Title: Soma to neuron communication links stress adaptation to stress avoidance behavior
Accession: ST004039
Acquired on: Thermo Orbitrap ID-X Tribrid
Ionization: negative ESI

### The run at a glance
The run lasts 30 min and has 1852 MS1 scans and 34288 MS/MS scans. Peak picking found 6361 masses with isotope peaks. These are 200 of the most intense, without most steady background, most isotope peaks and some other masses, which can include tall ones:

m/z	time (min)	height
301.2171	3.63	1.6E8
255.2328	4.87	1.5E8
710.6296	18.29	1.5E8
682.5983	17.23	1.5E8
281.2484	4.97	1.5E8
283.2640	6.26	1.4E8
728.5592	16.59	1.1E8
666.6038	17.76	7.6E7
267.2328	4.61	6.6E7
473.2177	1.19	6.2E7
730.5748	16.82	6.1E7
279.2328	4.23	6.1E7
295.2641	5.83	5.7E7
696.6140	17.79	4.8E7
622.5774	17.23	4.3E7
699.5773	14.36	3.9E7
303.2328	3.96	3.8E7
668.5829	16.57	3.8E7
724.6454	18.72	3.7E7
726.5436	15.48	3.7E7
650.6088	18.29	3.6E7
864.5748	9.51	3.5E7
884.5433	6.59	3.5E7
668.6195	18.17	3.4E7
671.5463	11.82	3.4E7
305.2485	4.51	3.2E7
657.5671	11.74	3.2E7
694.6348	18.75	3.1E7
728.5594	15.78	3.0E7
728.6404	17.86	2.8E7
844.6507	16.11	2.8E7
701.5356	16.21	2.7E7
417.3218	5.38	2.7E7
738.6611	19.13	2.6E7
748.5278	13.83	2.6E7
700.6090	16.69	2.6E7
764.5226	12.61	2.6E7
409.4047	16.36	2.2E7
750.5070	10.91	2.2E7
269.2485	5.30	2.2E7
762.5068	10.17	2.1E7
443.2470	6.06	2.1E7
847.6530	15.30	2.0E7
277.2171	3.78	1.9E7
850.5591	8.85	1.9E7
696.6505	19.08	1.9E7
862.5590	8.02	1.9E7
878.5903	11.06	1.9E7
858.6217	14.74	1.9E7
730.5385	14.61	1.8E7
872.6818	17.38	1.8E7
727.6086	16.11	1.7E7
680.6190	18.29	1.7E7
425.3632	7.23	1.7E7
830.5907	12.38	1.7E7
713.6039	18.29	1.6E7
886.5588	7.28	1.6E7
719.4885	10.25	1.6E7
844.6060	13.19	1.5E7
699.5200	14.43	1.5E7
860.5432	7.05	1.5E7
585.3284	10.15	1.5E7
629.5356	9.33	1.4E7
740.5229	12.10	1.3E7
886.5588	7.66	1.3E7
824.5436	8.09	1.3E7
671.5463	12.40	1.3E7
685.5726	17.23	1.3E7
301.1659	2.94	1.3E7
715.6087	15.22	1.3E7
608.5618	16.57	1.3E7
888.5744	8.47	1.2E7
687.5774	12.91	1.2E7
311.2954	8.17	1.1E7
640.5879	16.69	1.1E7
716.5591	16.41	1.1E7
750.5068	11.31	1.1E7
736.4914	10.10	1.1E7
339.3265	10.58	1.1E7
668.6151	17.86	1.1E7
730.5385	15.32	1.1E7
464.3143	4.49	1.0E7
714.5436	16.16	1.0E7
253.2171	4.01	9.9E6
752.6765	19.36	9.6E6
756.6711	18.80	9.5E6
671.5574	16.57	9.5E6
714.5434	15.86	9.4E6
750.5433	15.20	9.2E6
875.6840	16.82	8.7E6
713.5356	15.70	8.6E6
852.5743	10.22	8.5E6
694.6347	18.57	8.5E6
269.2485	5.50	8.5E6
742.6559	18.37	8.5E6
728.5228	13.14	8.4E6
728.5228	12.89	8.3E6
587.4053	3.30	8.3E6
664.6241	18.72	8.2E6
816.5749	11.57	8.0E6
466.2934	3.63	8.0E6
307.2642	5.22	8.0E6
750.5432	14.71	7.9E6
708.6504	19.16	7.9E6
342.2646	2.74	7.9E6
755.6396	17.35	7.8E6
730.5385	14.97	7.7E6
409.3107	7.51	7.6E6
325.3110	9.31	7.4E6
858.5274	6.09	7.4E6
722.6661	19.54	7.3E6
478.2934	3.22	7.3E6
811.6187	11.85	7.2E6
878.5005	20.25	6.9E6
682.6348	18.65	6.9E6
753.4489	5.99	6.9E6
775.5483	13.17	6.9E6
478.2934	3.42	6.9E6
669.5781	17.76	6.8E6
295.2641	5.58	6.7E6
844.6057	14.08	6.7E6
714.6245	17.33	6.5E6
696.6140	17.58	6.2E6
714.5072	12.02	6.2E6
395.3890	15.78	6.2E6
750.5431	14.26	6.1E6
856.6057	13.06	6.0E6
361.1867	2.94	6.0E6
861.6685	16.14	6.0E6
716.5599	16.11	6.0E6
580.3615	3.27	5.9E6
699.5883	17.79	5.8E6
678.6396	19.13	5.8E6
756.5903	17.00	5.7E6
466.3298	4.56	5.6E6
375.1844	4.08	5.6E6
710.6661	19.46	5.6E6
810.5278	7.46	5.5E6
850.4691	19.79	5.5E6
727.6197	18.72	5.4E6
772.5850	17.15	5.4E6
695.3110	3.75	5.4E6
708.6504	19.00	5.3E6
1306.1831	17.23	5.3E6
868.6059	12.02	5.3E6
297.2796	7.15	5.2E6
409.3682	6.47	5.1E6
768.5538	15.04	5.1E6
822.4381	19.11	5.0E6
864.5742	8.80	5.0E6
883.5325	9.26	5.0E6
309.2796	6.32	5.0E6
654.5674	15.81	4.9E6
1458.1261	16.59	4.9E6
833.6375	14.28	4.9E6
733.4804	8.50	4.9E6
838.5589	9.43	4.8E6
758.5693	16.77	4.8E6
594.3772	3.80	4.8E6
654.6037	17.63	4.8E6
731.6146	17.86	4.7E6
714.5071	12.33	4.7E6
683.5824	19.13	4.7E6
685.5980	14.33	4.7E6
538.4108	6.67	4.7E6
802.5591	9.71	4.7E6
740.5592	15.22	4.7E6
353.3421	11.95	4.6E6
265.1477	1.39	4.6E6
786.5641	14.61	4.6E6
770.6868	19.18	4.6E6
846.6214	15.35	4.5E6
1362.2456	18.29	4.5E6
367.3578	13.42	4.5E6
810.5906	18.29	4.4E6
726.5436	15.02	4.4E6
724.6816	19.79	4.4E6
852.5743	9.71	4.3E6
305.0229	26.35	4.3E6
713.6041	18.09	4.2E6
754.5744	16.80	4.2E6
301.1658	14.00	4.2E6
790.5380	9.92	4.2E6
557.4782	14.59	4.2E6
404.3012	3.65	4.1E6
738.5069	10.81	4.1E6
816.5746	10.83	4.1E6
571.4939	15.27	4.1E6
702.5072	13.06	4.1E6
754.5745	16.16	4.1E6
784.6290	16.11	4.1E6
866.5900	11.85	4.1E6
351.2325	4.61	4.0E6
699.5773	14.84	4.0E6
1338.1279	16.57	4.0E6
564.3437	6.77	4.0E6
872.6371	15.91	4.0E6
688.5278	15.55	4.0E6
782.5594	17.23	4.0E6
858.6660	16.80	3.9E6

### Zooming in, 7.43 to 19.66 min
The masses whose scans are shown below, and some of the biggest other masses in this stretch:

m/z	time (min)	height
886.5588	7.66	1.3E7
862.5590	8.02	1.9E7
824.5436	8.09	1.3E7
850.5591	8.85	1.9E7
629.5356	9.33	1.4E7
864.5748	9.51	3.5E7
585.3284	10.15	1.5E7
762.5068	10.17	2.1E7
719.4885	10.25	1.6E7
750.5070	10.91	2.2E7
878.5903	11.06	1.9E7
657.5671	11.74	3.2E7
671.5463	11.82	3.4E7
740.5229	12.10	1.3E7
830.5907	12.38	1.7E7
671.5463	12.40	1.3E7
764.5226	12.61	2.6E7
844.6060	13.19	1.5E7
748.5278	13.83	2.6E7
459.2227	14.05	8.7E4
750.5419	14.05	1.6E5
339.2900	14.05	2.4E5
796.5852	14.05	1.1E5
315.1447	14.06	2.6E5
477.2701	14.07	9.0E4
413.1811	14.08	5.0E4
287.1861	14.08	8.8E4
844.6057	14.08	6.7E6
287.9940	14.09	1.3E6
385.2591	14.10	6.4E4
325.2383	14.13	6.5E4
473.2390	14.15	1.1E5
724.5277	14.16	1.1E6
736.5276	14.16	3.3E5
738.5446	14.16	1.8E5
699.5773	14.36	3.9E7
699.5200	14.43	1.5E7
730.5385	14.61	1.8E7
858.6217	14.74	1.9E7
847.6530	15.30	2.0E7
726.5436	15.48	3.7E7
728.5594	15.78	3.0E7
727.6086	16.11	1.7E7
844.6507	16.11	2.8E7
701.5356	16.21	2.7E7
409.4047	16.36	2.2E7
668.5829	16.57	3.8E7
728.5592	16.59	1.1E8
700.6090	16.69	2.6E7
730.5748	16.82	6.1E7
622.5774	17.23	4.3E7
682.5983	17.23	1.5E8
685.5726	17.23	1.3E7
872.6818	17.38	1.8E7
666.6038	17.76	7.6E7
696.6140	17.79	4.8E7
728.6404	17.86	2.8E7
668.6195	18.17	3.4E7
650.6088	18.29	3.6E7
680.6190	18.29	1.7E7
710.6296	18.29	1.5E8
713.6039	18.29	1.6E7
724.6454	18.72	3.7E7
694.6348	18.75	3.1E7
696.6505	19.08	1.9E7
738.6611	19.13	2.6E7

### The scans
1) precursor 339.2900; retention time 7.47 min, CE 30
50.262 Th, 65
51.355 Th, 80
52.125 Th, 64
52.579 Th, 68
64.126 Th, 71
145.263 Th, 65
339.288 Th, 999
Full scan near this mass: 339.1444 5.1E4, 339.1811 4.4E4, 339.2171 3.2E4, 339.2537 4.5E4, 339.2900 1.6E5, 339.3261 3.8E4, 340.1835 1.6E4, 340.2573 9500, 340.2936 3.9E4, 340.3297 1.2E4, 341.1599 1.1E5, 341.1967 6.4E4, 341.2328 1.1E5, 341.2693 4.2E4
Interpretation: Ion formula probably C21H39O3-. This scan alone may not settle the call. The spectrum may be mixed.

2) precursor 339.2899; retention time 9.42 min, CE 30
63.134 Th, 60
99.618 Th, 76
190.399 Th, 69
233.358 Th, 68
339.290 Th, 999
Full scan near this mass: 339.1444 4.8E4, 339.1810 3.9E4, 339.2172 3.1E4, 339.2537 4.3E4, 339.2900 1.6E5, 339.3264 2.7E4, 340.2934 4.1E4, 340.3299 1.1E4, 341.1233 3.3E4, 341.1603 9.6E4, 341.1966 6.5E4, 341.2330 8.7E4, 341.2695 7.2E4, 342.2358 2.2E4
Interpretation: Ion formula probably C21H39O3-. This scan alone may not settle the call. The spectrum may be mixed.

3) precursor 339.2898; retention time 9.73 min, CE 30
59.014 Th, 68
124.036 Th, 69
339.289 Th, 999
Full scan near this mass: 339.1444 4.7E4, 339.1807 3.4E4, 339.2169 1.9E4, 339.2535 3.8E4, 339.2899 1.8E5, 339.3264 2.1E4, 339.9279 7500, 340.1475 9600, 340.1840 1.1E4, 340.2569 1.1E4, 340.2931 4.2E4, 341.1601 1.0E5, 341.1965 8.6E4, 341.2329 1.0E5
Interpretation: Ion formula probably C21H39O3-. This scan alone may not settle the call.

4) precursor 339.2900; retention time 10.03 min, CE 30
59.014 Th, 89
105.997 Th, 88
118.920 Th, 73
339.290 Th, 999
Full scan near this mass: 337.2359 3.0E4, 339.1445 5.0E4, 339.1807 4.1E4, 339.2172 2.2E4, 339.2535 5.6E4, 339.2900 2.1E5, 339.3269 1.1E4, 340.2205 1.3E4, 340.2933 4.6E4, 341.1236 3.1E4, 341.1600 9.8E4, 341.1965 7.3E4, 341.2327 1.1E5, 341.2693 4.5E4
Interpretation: Ion formula probably C21H39O3-.

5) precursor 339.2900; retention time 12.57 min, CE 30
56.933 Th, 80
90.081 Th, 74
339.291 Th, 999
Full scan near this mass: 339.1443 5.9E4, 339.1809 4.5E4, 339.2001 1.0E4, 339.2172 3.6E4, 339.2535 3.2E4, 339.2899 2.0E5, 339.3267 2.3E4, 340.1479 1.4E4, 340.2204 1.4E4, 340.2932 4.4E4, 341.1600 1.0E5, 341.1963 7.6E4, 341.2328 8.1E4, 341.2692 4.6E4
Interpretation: The ion is C21H39O3-. This scan alone may not settle the call. The spectrum may be mixed.

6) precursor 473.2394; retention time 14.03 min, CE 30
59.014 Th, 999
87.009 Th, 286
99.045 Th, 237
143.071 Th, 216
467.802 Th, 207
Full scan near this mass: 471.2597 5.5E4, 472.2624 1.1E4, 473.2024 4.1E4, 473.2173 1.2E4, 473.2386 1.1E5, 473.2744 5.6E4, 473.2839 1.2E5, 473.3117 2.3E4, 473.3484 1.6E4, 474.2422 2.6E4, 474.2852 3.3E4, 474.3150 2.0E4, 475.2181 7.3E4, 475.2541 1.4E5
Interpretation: Ion formula probably C23H37O10-. This scan alone may not settle the call. The spectrum may be mixed.
Assigned peaks: m/z 59.014 C2H3O2- | m/z 87.009 C3H3O3- | m/z 99.045 C5H7O2- | m/z 143.071 C7H11O3-

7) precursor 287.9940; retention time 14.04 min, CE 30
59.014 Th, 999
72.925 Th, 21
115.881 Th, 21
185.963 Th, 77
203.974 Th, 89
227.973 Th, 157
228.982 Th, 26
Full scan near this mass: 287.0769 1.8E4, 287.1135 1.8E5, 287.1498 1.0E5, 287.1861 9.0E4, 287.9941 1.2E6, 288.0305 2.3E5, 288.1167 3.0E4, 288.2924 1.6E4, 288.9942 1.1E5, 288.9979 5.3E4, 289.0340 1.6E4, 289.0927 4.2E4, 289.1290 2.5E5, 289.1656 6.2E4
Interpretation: Formula candidates: C6H11NO8PS-, score 0.39. Losses from the precursor: C2H4O2 to 227.973.

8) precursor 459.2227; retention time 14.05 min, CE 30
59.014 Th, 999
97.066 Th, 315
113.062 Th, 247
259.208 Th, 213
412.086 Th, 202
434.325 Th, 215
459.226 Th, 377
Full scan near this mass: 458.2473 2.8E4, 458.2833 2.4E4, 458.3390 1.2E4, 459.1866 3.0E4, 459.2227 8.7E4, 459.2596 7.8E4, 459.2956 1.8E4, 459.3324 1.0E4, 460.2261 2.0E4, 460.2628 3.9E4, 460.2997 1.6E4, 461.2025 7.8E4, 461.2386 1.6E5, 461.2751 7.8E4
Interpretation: The ion is C22H35O10-.
Assigned peaks: m/z 59.014 C2H3O2- | m/z 97.066 C6H9O- | m/z 459.226 C22H35O10- (precursor)

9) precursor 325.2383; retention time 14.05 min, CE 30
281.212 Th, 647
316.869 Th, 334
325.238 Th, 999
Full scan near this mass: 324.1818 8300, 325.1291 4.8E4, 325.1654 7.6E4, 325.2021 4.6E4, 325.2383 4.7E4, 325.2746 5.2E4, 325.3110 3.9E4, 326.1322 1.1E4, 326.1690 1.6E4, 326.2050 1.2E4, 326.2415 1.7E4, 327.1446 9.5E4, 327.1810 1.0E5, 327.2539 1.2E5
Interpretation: The ion is C19H33O4-. This scan alone may not settle the call. The spectrum may be mixed.
Assigned peaks: m/z 281.212 C17H29O3- | m/z 325.238 C19H33O4- (precursor)

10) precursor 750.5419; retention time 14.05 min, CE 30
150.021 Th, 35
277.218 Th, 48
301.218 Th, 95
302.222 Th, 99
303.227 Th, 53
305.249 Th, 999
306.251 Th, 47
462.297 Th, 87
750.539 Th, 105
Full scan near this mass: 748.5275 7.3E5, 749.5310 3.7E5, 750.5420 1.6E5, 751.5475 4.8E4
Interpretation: Likely formula C43H78NO7P ([M-H]-, ion C43H77NO7P-).
Assigned peaks: m/z 277.218 C18H29O2- | m/z 305.249 C20H33O2- | m/z 750.539 C43H77NO7P- (precursor)

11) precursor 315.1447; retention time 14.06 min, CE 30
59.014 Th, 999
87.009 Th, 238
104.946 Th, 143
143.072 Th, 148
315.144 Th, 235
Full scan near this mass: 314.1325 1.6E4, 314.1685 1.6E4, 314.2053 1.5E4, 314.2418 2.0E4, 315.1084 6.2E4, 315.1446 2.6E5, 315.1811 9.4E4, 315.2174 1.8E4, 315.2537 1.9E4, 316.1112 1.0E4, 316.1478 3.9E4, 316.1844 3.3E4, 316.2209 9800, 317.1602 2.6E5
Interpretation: The ion is C15H23O7-. This scan alone may not settle the call.
Assigned peaks: m/z 59.014 C2H3O2- | m/z 87.009 C3H3O3- | m/z 315.144 C15H23O7- (precursor)

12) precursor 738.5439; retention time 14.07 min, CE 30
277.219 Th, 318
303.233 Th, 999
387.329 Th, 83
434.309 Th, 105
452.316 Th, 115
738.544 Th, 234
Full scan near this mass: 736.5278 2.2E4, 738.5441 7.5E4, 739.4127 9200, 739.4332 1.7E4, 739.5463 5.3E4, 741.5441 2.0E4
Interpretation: Likely formula C42H78NO7P ([M-H]-, ion C42H77NO7P-).
Assigned peaks: m/z 303.233 C20H31O2- | m/z 452.316 C22H47NO6P- | m/z 738.544 C42H77NO7P- (precursor)

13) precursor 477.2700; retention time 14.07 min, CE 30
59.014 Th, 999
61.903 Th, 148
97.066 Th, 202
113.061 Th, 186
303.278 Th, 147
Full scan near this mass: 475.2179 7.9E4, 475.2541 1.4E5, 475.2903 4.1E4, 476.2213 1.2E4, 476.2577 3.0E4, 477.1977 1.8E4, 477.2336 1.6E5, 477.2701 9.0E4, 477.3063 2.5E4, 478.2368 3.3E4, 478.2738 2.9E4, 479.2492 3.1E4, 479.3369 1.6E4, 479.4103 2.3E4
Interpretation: Ion formula probably C23H41O10-. Another ion of the same compound would help confirm this. The spectrum may be mixed.
Assigned peaks: m/z 59.014 C2H3O2- | m/z 97.066 C6H9O- | m/z 113.061 C6H9O2-

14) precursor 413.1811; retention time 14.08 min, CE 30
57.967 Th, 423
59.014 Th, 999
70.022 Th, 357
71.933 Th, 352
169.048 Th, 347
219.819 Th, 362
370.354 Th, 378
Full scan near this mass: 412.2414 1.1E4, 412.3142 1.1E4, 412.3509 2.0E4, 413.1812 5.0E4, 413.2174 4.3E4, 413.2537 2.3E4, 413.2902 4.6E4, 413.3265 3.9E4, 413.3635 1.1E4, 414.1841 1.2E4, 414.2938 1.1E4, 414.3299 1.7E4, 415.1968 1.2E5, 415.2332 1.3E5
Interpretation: Ion formula probably C20H29O9-. This scan alone may not settle the call. Much of the strong signal is not assigned to this ion. The spectrum may be mixed.

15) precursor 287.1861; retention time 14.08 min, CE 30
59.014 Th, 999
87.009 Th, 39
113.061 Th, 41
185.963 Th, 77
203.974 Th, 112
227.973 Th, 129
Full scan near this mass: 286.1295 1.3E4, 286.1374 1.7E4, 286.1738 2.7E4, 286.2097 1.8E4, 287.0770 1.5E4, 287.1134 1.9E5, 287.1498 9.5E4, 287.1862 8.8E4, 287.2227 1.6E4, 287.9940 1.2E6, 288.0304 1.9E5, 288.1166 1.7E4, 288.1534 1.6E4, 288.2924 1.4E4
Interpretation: Ion formula probably C15H27O5-. Another ion of the same compound would help confirm this. The spectrum may be mixed.
Assigned peaks: m/z 59.014 C2H3O2- | m/z 113.061 C6H9O2-

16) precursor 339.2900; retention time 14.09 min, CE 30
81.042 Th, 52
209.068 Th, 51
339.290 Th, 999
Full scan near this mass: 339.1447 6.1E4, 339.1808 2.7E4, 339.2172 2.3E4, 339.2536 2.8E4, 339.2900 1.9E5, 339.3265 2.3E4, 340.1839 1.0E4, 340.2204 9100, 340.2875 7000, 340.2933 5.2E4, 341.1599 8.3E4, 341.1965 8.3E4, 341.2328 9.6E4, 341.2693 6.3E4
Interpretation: Ion formula probably C21H39O3-. This scan alone may not settle the call.

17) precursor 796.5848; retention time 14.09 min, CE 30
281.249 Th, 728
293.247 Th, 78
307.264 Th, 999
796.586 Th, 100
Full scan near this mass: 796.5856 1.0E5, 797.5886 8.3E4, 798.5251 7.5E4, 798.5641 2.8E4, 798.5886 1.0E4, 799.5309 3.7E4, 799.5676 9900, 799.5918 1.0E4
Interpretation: Likely formula C45H84NO8P ([M-H]-, ion C45H83NO8P-).
Structure candidates for C45H84NO8P [M-H]-, most likely first: 0.12 CCCCCC=CCC=CCCCCCCCCCC(=O)OC(COC(=O)CCCCCCCC=CCCCCCCCC)COP(=O)(O)OCCN(C)C | 0.08 CCCCCC=CCC=CCCCCCCCCCC(=O)OCC(COP(=O)(O)OCCN(C)C)OC(=O)CCCCCCCCCC=CCCCCCC | 0.80 other
Assigned peaks: m/z 281.249 C18H33O2- | m/z 307.264 C20H35O2- | m/z 796.586 C45H83NO8P- (precursor)

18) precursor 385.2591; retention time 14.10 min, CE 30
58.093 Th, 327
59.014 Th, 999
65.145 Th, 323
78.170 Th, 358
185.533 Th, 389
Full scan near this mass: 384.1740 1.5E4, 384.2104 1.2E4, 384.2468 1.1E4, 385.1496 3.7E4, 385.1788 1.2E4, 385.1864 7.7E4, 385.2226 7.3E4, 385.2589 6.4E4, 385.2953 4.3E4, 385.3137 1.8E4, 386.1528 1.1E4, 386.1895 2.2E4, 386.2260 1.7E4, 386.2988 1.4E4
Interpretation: Ion formula probably C21H37O6-. This scan alone may not settle the call. Much of the strong signal is not assigned to this ion. The spectrum may be mixed.

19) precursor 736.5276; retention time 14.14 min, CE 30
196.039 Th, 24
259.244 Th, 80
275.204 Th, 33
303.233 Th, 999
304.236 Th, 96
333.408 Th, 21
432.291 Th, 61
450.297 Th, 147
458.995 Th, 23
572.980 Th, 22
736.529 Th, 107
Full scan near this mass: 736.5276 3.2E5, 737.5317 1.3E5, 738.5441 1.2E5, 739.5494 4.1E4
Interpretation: Likely formula C42H76NO7P ([M-H]-, ion C42H75NO7P-).
Assigned peaks: m/z 303.233 C20H31O2- | m/z 736.529 C42H75NO7P- (precursor)

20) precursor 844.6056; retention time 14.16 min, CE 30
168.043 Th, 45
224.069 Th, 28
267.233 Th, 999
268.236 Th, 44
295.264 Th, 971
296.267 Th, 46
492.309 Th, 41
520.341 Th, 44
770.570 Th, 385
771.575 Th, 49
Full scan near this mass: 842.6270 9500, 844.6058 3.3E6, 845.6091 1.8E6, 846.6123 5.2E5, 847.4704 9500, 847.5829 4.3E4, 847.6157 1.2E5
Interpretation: PC 17:1_19:1, C44H84NO8P, [M+CH3COO]-; phosphatidylcholine by its class-specific fragments.
Assigned peaks: m/z 168.043 C4H11NO4P- | m/z 267.233 C17H31O2- | m/z 295.264 C19H35O2- | m/z 492.309 C24H47NO7P- | m/z 520.341 C26H51NO7P- | m/z 770.570 C43H81NO8P-

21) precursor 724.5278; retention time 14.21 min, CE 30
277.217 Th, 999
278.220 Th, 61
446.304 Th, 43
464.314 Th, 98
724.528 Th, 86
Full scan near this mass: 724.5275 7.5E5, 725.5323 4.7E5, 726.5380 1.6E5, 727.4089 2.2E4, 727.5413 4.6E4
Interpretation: [M-H]- of PE O-36:4, C41H76NO7P.
Assigned peaks: m/z 277.217 C18H29O2- | m/z 446.304 C23H45NO5P- | m/z 464.314 C23H47NO6P- | m/z 724.528 C41H75NO7P- (precursor)

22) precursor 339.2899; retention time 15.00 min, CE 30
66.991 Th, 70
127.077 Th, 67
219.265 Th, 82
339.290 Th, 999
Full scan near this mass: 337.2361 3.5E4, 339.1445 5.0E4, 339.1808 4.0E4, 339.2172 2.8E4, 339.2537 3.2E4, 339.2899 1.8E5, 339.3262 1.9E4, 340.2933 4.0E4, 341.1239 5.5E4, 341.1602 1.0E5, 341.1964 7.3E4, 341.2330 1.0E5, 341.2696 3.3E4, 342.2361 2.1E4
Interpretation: The ion is C21H39O3-. This scan alone may not settle the call.

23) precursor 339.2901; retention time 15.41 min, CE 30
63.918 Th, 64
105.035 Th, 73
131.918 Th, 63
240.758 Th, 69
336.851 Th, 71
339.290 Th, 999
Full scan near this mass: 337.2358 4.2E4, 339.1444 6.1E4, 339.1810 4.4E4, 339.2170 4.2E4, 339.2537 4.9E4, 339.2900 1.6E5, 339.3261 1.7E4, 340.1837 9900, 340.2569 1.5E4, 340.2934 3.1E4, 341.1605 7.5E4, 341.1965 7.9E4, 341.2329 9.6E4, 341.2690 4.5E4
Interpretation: Ion formula probably C21H39O3-. The spectrum may be mixed.

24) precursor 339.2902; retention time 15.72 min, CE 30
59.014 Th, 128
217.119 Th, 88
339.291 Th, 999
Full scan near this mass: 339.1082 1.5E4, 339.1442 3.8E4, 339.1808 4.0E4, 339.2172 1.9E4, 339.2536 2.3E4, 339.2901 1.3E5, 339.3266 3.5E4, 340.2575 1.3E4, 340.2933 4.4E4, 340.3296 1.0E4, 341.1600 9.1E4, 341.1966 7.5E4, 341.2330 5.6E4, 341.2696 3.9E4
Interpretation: Ion formula probably C21H39O3-. This scan alone may not settle the call. The spectrum may be mixed.
Assigned peaks: m/z 59.014 C2H3O2- | m/z 339.291 C21H39O3- (precursor)

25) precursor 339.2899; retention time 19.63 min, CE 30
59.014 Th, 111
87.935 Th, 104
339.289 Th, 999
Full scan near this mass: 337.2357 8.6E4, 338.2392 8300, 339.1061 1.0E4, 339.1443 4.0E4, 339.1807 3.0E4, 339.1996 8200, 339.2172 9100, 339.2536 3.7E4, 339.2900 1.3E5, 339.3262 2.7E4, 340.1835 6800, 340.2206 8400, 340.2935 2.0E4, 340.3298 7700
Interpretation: Ion formula probably C21H39O3-. This scan alone may not settle the call. The spectrum may be mixed.
Assigned peaks: m/z 59.014 C2H3O2- | m/z 339.289 C21H39O3- (precursor)

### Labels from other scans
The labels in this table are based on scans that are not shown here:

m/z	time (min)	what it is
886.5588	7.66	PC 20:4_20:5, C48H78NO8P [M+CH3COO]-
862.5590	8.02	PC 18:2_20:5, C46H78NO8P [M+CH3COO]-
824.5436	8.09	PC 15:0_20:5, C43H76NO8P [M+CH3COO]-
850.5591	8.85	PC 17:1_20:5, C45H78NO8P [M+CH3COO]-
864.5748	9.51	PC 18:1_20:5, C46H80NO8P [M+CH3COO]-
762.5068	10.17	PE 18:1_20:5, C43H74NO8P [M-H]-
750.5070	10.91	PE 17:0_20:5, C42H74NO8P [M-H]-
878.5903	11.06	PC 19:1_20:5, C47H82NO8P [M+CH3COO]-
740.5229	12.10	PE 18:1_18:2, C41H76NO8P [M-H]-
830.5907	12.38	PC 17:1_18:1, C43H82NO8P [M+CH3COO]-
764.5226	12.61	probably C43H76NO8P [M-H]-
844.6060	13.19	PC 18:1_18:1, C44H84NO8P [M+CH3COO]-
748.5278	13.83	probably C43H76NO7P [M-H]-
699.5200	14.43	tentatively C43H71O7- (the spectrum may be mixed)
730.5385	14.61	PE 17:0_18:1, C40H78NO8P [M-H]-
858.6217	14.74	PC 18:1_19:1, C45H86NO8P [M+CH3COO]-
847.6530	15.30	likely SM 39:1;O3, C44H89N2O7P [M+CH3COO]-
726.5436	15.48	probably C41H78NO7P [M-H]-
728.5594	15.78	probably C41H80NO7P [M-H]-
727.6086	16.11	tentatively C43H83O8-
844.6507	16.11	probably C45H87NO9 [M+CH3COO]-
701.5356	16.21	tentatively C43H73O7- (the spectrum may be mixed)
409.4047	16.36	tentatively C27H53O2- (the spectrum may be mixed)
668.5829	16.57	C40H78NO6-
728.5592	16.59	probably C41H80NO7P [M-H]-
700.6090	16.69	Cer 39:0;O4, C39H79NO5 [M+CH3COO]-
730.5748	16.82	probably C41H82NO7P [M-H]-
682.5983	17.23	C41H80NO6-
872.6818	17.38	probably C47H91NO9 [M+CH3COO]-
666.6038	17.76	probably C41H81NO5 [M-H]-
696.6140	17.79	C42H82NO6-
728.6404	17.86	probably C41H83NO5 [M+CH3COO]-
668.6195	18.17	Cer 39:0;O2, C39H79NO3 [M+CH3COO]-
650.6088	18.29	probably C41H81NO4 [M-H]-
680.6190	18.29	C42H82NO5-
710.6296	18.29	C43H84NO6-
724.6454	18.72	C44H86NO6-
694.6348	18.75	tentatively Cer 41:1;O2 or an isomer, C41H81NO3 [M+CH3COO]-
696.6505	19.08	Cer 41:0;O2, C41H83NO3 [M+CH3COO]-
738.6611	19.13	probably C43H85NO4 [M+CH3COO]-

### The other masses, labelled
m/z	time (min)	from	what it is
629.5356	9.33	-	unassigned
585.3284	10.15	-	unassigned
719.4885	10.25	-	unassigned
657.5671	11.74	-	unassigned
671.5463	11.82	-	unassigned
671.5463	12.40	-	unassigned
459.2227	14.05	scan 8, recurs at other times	C22H35O10- (perhaps background, or a peak's tail)
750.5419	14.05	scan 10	probably C43H78NO7P [M-H]-
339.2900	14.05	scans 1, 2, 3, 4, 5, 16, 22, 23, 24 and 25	tentatively C21H39O3- (the spectrum may be mixed)
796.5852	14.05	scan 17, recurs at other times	probably C45H84NO8P [M-H]- (perhaps background, or a peak's tail)
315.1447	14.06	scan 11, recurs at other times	probably C15H23O7- (perhaps background, or a peak's tail)
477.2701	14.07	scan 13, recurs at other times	tentatively C23H41O10- (the spectrum may be mixed) (perhaps background, or a peak's tail)
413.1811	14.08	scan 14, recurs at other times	tentatively C20H29O9- (the spectrum may be mixed) (perhaps background, or a peak's tail)
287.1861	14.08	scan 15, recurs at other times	tentatively C15H27O5- (the spectrum may be mixed) (perhaps background, or a peak's tail)
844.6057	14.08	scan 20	PC 17:1_19:1, C44H84NO8P [M+CH3COO]-
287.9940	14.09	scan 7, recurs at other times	unassigned (perhaps background, or a peak's tail)
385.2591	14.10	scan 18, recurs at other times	tentatively C21H37O6- (the spectrum may be mixed) (perhaps background, or a peak's tail)
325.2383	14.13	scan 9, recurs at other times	probably C19H33O4- (the spectrum may be mixed) (perhaps background, or a peak's tail)
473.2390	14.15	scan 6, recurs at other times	tentatively C23H37O10- (the spectrum may be mixed) (perhaps background, or a peak's tail)
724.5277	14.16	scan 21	PE O-36:4, C41H76NO7P [M-H]-
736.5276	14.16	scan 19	probably C42H76NO7P [M-H]-
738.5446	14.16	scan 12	probably C42H78NO7P [M-H]-
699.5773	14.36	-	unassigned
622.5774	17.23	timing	probably [M-H]- of the molecule that gives 682.5983 (C39H77NO4)
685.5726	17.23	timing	probably [M+NO3]- of the molecule that gives 682.5983 (C39H77NO4)
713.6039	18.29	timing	probably [M+NO3]- of the molecule that gives 650.6088 (C41H81NO4)

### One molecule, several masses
- At 17.23 min, 3 masses probably come from one molecule, C39H77NO4: 682.5983 [M+CH3COO]-, 622.5774 [M-H]- and 685.5726 [M+NO3]-.
- At 18.29 min, 2 masses probably come from one molecule, C41H81NO4: 650.6088 [M-H]- and 713.6039 [M+NO3]-.